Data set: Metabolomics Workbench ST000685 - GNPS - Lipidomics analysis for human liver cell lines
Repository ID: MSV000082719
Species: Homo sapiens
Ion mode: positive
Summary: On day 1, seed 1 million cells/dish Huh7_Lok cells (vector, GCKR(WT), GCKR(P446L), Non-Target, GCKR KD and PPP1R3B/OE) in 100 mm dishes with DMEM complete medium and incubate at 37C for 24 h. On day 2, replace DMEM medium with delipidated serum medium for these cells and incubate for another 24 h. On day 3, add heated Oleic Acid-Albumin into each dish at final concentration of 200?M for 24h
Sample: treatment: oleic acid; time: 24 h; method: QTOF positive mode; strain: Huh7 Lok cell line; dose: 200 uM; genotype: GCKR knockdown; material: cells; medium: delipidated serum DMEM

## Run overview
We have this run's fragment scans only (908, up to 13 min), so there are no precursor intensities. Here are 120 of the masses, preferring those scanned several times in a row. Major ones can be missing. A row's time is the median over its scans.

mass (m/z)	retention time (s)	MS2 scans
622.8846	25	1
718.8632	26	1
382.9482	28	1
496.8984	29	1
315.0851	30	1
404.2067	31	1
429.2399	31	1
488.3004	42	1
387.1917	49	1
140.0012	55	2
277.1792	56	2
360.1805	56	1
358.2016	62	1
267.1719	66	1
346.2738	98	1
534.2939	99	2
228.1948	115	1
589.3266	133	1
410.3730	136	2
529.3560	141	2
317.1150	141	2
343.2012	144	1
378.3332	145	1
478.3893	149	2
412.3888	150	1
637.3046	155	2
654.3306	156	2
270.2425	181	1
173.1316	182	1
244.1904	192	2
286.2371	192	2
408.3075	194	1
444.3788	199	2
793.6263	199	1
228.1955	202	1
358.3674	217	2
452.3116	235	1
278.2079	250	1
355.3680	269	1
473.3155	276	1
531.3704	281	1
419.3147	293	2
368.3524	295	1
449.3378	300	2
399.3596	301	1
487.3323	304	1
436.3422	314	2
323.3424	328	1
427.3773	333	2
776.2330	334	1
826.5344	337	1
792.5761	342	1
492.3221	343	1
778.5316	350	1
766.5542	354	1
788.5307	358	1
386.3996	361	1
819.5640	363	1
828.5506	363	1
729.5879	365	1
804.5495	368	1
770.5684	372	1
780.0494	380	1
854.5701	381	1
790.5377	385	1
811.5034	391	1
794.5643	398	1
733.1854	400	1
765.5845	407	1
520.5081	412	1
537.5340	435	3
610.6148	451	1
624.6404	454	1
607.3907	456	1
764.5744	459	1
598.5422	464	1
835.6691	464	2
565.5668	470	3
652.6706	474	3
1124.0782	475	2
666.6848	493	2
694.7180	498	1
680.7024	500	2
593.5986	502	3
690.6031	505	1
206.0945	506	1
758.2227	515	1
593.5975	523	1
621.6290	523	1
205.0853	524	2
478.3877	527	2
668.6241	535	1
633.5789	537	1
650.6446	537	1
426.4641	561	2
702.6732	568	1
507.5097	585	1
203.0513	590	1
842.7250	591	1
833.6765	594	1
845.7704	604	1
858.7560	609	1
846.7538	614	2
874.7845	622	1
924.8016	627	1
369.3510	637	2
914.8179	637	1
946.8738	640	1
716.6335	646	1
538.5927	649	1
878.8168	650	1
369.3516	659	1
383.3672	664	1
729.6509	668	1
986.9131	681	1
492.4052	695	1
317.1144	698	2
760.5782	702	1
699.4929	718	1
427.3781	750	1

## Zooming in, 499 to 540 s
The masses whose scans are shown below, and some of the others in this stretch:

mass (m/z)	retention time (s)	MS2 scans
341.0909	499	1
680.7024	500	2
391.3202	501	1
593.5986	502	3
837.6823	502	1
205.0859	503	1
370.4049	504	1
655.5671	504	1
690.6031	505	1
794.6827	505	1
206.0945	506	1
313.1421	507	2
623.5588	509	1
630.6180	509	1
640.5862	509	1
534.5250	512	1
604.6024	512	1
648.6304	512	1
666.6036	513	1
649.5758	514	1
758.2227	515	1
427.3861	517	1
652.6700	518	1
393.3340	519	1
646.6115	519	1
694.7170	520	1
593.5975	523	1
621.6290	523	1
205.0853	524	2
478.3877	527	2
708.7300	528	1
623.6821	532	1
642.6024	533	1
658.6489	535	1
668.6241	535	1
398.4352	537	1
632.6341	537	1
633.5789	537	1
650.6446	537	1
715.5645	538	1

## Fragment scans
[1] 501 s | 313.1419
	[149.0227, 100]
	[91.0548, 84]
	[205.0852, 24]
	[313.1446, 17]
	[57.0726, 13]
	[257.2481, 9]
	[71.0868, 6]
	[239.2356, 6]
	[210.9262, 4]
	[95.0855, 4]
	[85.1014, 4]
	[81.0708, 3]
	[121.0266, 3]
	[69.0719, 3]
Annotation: [M+H]+ of C19H20O4; probably Benzyl butyl phthalate, CCCCOC(=O)c1ccccc1C(=O)OCc1ccccc1 or a near isomer. Estimated probability 0.79. Likely class: Benzene and substituted derivatives.
Peak assignments: m/z 313.1446 C19H21O4+ (precursor) | m/z 205.0852 C12H13O3+ | m/z 149.0227 C8H5O3+ | m/z 95.0855 C7H11+ | m/z 91.0548 C7H7+
Possible structures for C19H20O4 [M+H]+ (probability): Benzyl butyl phthalate, CCCCOC(=O)c1ccccc1C(=O)OCc1ccccc1, p=0.44 | something else, p=0.56

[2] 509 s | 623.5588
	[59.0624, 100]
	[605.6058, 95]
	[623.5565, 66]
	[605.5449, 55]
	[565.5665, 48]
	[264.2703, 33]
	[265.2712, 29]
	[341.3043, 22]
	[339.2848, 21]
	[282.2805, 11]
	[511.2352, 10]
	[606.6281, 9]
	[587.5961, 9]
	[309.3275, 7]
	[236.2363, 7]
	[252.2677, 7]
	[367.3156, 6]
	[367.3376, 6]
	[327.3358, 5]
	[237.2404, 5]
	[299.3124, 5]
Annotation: The ion is C39H75O5+. A better scan would help confirm this.

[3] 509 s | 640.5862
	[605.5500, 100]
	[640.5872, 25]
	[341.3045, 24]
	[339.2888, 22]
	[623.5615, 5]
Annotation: Lipid: DG 18:0_18:1 (C39H74O5, [M+NH4]+). Chain lengths come from the fragments; sn-positions and double-bond positions are open.
Peak assignments: m/z 640.5872 C39H78NO5+ (precursor) | m/z 623.5615 C39H75O5+ loss of NH3 | m/z 605.5500 C39H73O4+ loss of H2O + NH3 | m/z 341.3045 C21H41O3+ | m/z 339.2888 C21H39O3+

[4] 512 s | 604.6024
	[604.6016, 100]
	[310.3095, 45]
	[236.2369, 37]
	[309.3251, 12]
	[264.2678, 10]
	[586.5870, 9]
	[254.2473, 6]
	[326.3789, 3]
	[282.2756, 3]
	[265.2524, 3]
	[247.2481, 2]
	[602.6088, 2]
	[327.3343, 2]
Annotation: Ion C40H78NO2+, likely [M+H-H2O]+ of C40H79NO3; structure open. Estimated probability 0.88. Likely class: Sphingolipids.
Peak assignments: m/z 604.6016 C40H78NO2+ (precursor) | m/z 586.5870 C40H76NO+ loss of H2O | m/z 326.3789 C22H48N+ | m/z 310.3095 C20H40NO+ | m/z 265.2524 C18H33O+ | m/z 264.2678 C18H34N+ | m/z 254.2473 C16H32NO+ | m/z 236.2369 C16H30N+

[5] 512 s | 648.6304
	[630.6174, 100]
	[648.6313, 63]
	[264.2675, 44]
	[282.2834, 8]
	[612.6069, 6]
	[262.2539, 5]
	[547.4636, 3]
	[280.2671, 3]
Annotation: Ion C42H82NO3+, likely [M+H]+ of C42H81NO3; structure open. Estimated probability 0.96. Likely class: Sphingolipids.
Peak assignments: m/z 648.6313 C42H82NO3+ (precursor) | m/z 630.6174 C42H80NO2+ loss of H2O | m/z 612.6069 C42H78NO+ loss of 2 H2O | m/z 264.2675 C18H34N+ | m/z 262.2539 C18H32N+

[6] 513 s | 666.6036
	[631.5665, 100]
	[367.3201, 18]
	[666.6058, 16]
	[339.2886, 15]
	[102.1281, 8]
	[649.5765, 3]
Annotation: The ion is C41H80NO5+. Estimated probability 1.00. Likely class: Glycerolipids.
Peak assignments: m/z 666.6058 C41H80NO5+ (precursor) | m/z 631.5665 C41H75O4+ loss of H2O + NH3 | m/z 367.3201 C23H43O3+ | m/z 339.2886 C21H39O3+

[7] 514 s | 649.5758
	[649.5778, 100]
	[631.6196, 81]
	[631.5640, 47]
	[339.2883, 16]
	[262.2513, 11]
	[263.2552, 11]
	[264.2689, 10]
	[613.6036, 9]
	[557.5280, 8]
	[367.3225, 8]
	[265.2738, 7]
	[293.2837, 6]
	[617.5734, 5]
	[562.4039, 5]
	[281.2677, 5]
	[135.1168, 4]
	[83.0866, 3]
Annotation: The ion is C41H77O5+.

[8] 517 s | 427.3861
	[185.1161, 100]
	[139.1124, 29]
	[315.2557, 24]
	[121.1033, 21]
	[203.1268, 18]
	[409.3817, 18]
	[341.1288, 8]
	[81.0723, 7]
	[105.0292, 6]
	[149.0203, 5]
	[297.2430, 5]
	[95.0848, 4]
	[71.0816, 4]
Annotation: Ranked ion formulas (unconfirmed): C25H51N2O3+ 0.15. By mass alone: 139.1124 C9H15O+.

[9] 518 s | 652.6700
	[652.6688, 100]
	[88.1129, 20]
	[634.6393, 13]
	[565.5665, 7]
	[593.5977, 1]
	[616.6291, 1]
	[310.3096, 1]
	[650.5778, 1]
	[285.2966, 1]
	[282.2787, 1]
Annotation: Ranked ion formulas (unconfirmed): C46H86N+ 0.26. By mass alone: 88.1129 C5H14N+.

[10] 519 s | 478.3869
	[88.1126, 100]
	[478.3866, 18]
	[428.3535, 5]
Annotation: Ion formula probably C29H52NO4+. Estimated probability 0.86. Likely class: Steroids and steroid derivatives. A better scan would help confirm this.
Peak assignments: m/z 478.3866 C29H52NO4+ (precursor) | m/z 428.3535 C28H46NO2+ | m/z 88.1126 C5H14N+

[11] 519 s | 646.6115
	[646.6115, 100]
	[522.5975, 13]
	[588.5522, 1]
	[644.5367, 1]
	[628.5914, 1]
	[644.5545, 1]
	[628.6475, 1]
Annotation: Ion formula probably C42H80NO3+. Estimated probability 0.60.
Peak assignments: m/z 646.6115 C42H80NO3+ (precursor) | m/z 522.5975 C36H76N+

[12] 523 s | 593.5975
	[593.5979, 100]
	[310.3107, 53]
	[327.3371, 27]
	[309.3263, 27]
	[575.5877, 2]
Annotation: The ion is C38H77N2O2+. Estimated probability 1.00. Likely class: Fatty Acyls.
Peak assignments: m/z 593.5979 C38H77N2O2+ (precursor) | m/z 327.3371 C20H43N2O+ | m/z 310.3107 C20H40NO+ | m/z 309.3263 C20H41N2+

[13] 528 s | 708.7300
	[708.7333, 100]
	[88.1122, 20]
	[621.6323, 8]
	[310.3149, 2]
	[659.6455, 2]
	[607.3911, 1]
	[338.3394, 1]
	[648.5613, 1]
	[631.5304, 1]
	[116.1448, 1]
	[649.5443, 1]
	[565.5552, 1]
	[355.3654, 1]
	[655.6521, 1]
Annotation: Ranked ion formulas (unconfirmed): C45H94N3O2+ 0.10. By mass alone: 88.1122 C5H14N+.

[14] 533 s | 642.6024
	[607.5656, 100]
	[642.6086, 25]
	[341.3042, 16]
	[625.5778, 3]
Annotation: Ion formula probably C39H80NO5+.
Peak assignments: m/z 642.6086 C39H80NO5+ (precursor) | m/z 607.5656 C39H75O4+ loss of H2O + NH3 | m/z 341.3042 C21H41O3+

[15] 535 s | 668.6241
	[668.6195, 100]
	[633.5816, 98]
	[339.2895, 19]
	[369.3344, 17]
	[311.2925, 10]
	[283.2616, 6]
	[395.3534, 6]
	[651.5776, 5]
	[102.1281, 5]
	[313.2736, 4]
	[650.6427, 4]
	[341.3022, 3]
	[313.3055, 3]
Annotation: Ion C41H82NO5+, likely [M+NH4]+ of C41H78O5; structure open. Estimated probability 0.96. Likely class: Glycerolipids.
Peak assignments: m/z 668.6195 C41H82NO5+ (precursor) | m/z 633.5816 C41H77O4+ loss of H2O + NH3 | m/z 395.3534 C25H47O3+ | m/z 369.3344 C23H45O3+ | m/z 339.2895 C21H39O3+ | m/z 311.2925 C20H39O2+ | m/z 283.2616 C18H35O2+

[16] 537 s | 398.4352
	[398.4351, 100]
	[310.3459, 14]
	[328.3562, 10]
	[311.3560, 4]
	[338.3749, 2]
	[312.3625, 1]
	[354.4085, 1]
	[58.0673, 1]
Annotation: The ion is C26H56NO+. Estimated probability 0.99.
Peak assignments: m/z 398.4351 C26H56NO+ (precursor) | m/z 354.4085 C24H52N+ loss of C2H4O | m/z 328.3562 C21H46NO+ loss of C5H10 | m/z 312.3625 C21H46N+ loss of C5H10O | m/z 310.3459 C21H44N+ loss of C5H12O

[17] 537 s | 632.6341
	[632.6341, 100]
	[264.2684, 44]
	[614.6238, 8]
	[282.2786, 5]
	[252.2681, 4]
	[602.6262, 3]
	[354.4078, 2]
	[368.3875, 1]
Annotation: The ion is C42H82NO2+. Estimated probability 1.00. Likely class: Sphingolipids.
Peak assignments: m/z 632.6341 C42H82NO2+ (precursor) | m/z 614.6238 C42H80NO+ loss of H2O | m/z 602.6262 C41H80NO+ loss of CH2O | m/z 354.4078 C24H52N+ | m/z 282.2786 C18H36NO+ | m/z 264.2684 C18H34N+ | m/z 252.2681 C17H34N+

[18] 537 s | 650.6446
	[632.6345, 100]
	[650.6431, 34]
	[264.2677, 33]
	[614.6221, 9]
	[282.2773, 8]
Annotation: Cer 18:1;O2/24:0, C42H83NO3, [M+H]+; ceramide by its class-specific fragments.
Peak assignments: m/z 650.6431 C42H84NO3+ (precursor) | m/z 632.6345 C42H82NO2+ loss of H2O | m/z 614.6221 C42H80NO+ loss of 2 H2O | m/z 282.2773 C18H36NO+ | m/z 264.2677 C18H34N+

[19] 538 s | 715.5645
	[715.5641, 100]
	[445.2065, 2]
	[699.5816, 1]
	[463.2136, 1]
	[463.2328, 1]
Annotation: Ion formula probably C43H80KO5+. This ion alone may not settle the call.

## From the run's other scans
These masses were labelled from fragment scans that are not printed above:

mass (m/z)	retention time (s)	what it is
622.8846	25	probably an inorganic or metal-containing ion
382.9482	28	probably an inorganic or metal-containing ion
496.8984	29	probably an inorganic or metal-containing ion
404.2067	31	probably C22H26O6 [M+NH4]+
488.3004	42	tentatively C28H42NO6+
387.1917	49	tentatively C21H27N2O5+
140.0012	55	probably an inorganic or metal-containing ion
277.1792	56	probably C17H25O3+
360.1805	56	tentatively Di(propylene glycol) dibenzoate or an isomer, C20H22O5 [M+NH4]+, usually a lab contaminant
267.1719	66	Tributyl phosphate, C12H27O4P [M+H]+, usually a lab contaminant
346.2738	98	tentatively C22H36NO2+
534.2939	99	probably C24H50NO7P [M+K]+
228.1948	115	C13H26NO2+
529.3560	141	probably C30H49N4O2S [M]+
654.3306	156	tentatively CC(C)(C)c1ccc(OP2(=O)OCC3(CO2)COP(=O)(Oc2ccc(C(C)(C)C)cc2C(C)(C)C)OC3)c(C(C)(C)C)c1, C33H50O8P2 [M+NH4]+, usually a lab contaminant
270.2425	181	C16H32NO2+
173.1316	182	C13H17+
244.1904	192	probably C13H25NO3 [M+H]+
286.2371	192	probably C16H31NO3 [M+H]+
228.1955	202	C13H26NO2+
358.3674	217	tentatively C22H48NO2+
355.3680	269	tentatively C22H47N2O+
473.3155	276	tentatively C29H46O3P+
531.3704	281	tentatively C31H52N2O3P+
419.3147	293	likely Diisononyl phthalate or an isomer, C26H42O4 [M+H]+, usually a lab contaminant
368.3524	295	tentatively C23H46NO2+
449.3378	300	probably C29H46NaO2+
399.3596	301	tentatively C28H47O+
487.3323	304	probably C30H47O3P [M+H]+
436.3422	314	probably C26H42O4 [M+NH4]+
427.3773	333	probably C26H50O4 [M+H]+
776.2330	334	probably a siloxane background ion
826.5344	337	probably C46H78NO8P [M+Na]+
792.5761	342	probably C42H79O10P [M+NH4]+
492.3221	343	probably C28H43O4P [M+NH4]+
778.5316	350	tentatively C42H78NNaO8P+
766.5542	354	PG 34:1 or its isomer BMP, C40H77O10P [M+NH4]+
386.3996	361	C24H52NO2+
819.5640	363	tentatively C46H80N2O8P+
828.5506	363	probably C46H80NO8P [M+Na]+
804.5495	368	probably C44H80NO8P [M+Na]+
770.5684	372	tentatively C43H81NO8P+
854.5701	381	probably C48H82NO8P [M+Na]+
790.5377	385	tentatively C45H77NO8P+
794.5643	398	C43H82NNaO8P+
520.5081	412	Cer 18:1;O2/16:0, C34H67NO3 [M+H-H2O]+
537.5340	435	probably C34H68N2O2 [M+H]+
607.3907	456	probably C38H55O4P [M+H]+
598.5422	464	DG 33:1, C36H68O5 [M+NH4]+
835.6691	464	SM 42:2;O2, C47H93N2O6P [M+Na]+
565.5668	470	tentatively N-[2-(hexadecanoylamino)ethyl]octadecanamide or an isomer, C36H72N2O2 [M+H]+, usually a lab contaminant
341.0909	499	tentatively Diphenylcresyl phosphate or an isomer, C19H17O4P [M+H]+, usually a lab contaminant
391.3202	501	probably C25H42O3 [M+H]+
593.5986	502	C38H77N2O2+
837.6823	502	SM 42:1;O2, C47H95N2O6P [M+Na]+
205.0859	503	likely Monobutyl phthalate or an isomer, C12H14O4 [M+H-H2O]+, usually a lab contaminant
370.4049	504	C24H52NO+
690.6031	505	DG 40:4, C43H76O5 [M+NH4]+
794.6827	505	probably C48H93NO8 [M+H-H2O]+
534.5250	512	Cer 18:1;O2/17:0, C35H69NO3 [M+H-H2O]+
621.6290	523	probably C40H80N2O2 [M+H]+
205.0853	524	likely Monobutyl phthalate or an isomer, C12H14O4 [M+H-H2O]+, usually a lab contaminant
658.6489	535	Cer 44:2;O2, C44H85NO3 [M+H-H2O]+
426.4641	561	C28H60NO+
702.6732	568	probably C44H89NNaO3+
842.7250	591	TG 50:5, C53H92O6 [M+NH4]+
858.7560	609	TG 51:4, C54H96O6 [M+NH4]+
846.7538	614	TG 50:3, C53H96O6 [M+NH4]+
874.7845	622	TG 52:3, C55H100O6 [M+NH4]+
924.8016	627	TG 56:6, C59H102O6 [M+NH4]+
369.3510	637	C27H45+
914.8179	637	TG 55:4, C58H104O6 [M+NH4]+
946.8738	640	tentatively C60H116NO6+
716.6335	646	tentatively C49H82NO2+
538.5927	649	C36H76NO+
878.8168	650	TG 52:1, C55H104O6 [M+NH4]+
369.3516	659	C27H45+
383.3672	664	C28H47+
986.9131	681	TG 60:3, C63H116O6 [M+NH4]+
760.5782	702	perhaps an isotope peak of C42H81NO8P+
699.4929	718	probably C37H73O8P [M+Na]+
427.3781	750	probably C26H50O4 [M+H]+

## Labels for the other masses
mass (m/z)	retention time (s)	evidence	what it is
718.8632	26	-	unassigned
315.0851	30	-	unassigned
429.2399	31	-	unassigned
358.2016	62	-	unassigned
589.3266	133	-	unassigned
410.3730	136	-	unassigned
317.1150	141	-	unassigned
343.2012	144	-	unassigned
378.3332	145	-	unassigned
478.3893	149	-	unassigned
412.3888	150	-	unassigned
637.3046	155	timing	probably [M+H]+ of the molecule that gives 654.3306 (C33H50O8P2), usually a lab contaminant
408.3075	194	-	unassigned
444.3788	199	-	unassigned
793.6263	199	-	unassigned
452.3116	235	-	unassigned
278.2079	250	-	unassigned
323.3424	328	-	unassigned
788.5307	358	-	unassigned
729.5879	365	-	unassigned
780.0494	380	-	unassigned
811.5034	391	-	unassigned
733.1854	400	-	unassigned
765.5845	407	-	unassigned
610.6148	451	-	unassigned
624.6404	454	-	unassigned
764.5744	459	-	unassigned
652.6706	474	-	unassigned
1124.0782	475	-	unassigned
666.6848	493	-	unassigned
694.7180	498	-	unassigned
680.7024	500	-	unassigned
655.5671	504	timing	probably [M+H-H2O]+ of the molecule that gives 690.6031 (DG 40:4)
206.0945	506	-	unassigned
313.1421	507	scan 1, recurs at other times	likely Benzyl butyl phthalate or an isomer, C19H20O4 [M+H]+, usually a lab contaminant (perhaps background, or a peak's tail)
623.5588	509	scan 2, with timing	probably [M+H]+ of the molecule that gives 640.5862 (DG 18:0_18:1)
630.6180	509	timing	probably [M+H-H2O]+ of the molecule that gives 648.6304 (C42H81NO3)
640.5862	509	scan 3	DG 18:0_18:1, C39H74O5 [M+NH4]+
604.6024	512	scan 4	probably C40H79NO3 [M+H-H2O]+
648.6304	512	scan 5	probably C42H81NO3 [M+H]+
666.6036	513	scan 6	C41H80NO5+
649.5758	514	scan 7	probably C41H77O5+
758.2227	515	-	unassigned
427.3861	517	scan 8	unassigned
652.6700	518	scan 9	unassigned
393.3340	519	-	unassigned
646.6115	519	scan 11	tentatively C42H80NO3+
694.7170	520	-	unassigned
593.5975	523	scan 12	C38H77N2O2+
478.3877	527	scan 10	tentatively C29H52NO4+
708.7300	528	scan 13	unassigned
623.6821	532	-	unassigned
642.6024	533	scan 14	tentatively C39H80NO5+
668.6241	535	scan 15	probably C41H78O5 [M+NH4]+
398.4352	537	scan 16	C26H56NO+
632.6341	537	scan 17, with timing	probably [M+H-H2O]+ of the molecule that gives 650.6446 (Cer 18:1;O2/24:0)
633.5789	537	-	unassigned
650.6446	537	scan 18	Cer 18:1;O2/24:0, C42H83NO3 [M+H]+
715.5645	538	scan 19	tentatively C43H80KO5+
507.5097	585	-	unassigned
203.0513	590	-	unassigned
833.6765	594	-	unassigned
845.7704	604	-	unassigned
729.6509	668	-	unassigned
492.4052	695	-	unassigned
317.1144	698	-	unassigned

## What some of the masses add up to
- At 156 s, 2 masses probably come from one molecule, tentatively CC(C)(C)c1ccc(OP2(=O)OCC3(CO2)COP(=O)(Oc2ccc(C(C)(C)C)cc2C(C)(C)C)OC3)c(C(C)(C)C)c1 (C33H50O8P2), usually a lab contaminant: 654.3306 [M+NH4]+ and 637.3046 [M+H]+.
- At 505 s, 2 masses probably come from one molecule, DG 40:4 (C43H76O5): 690.6031 [M+NH4]+ and 655.5671 [M+H-H2O]+.
- At 509 s, 2 masses probably come from one molecule, DG 18:0_18:1 (C39H74O5): 640.5862 [M+NH4]+ and 623.5588 [M+H]+.
- At 512 s, 2 masses probably come from one molecule, C42H81NO3: 648.6304 [M+H]+ and 630.6180 [M+H-H2O]+.
- At 537 s, 2 masses probably come from one molecule, Cer 18:1;O2/24:0 (C42H83NO3): 650.6446 [M+H]+ and 632.6341 [M+H-H2O]+.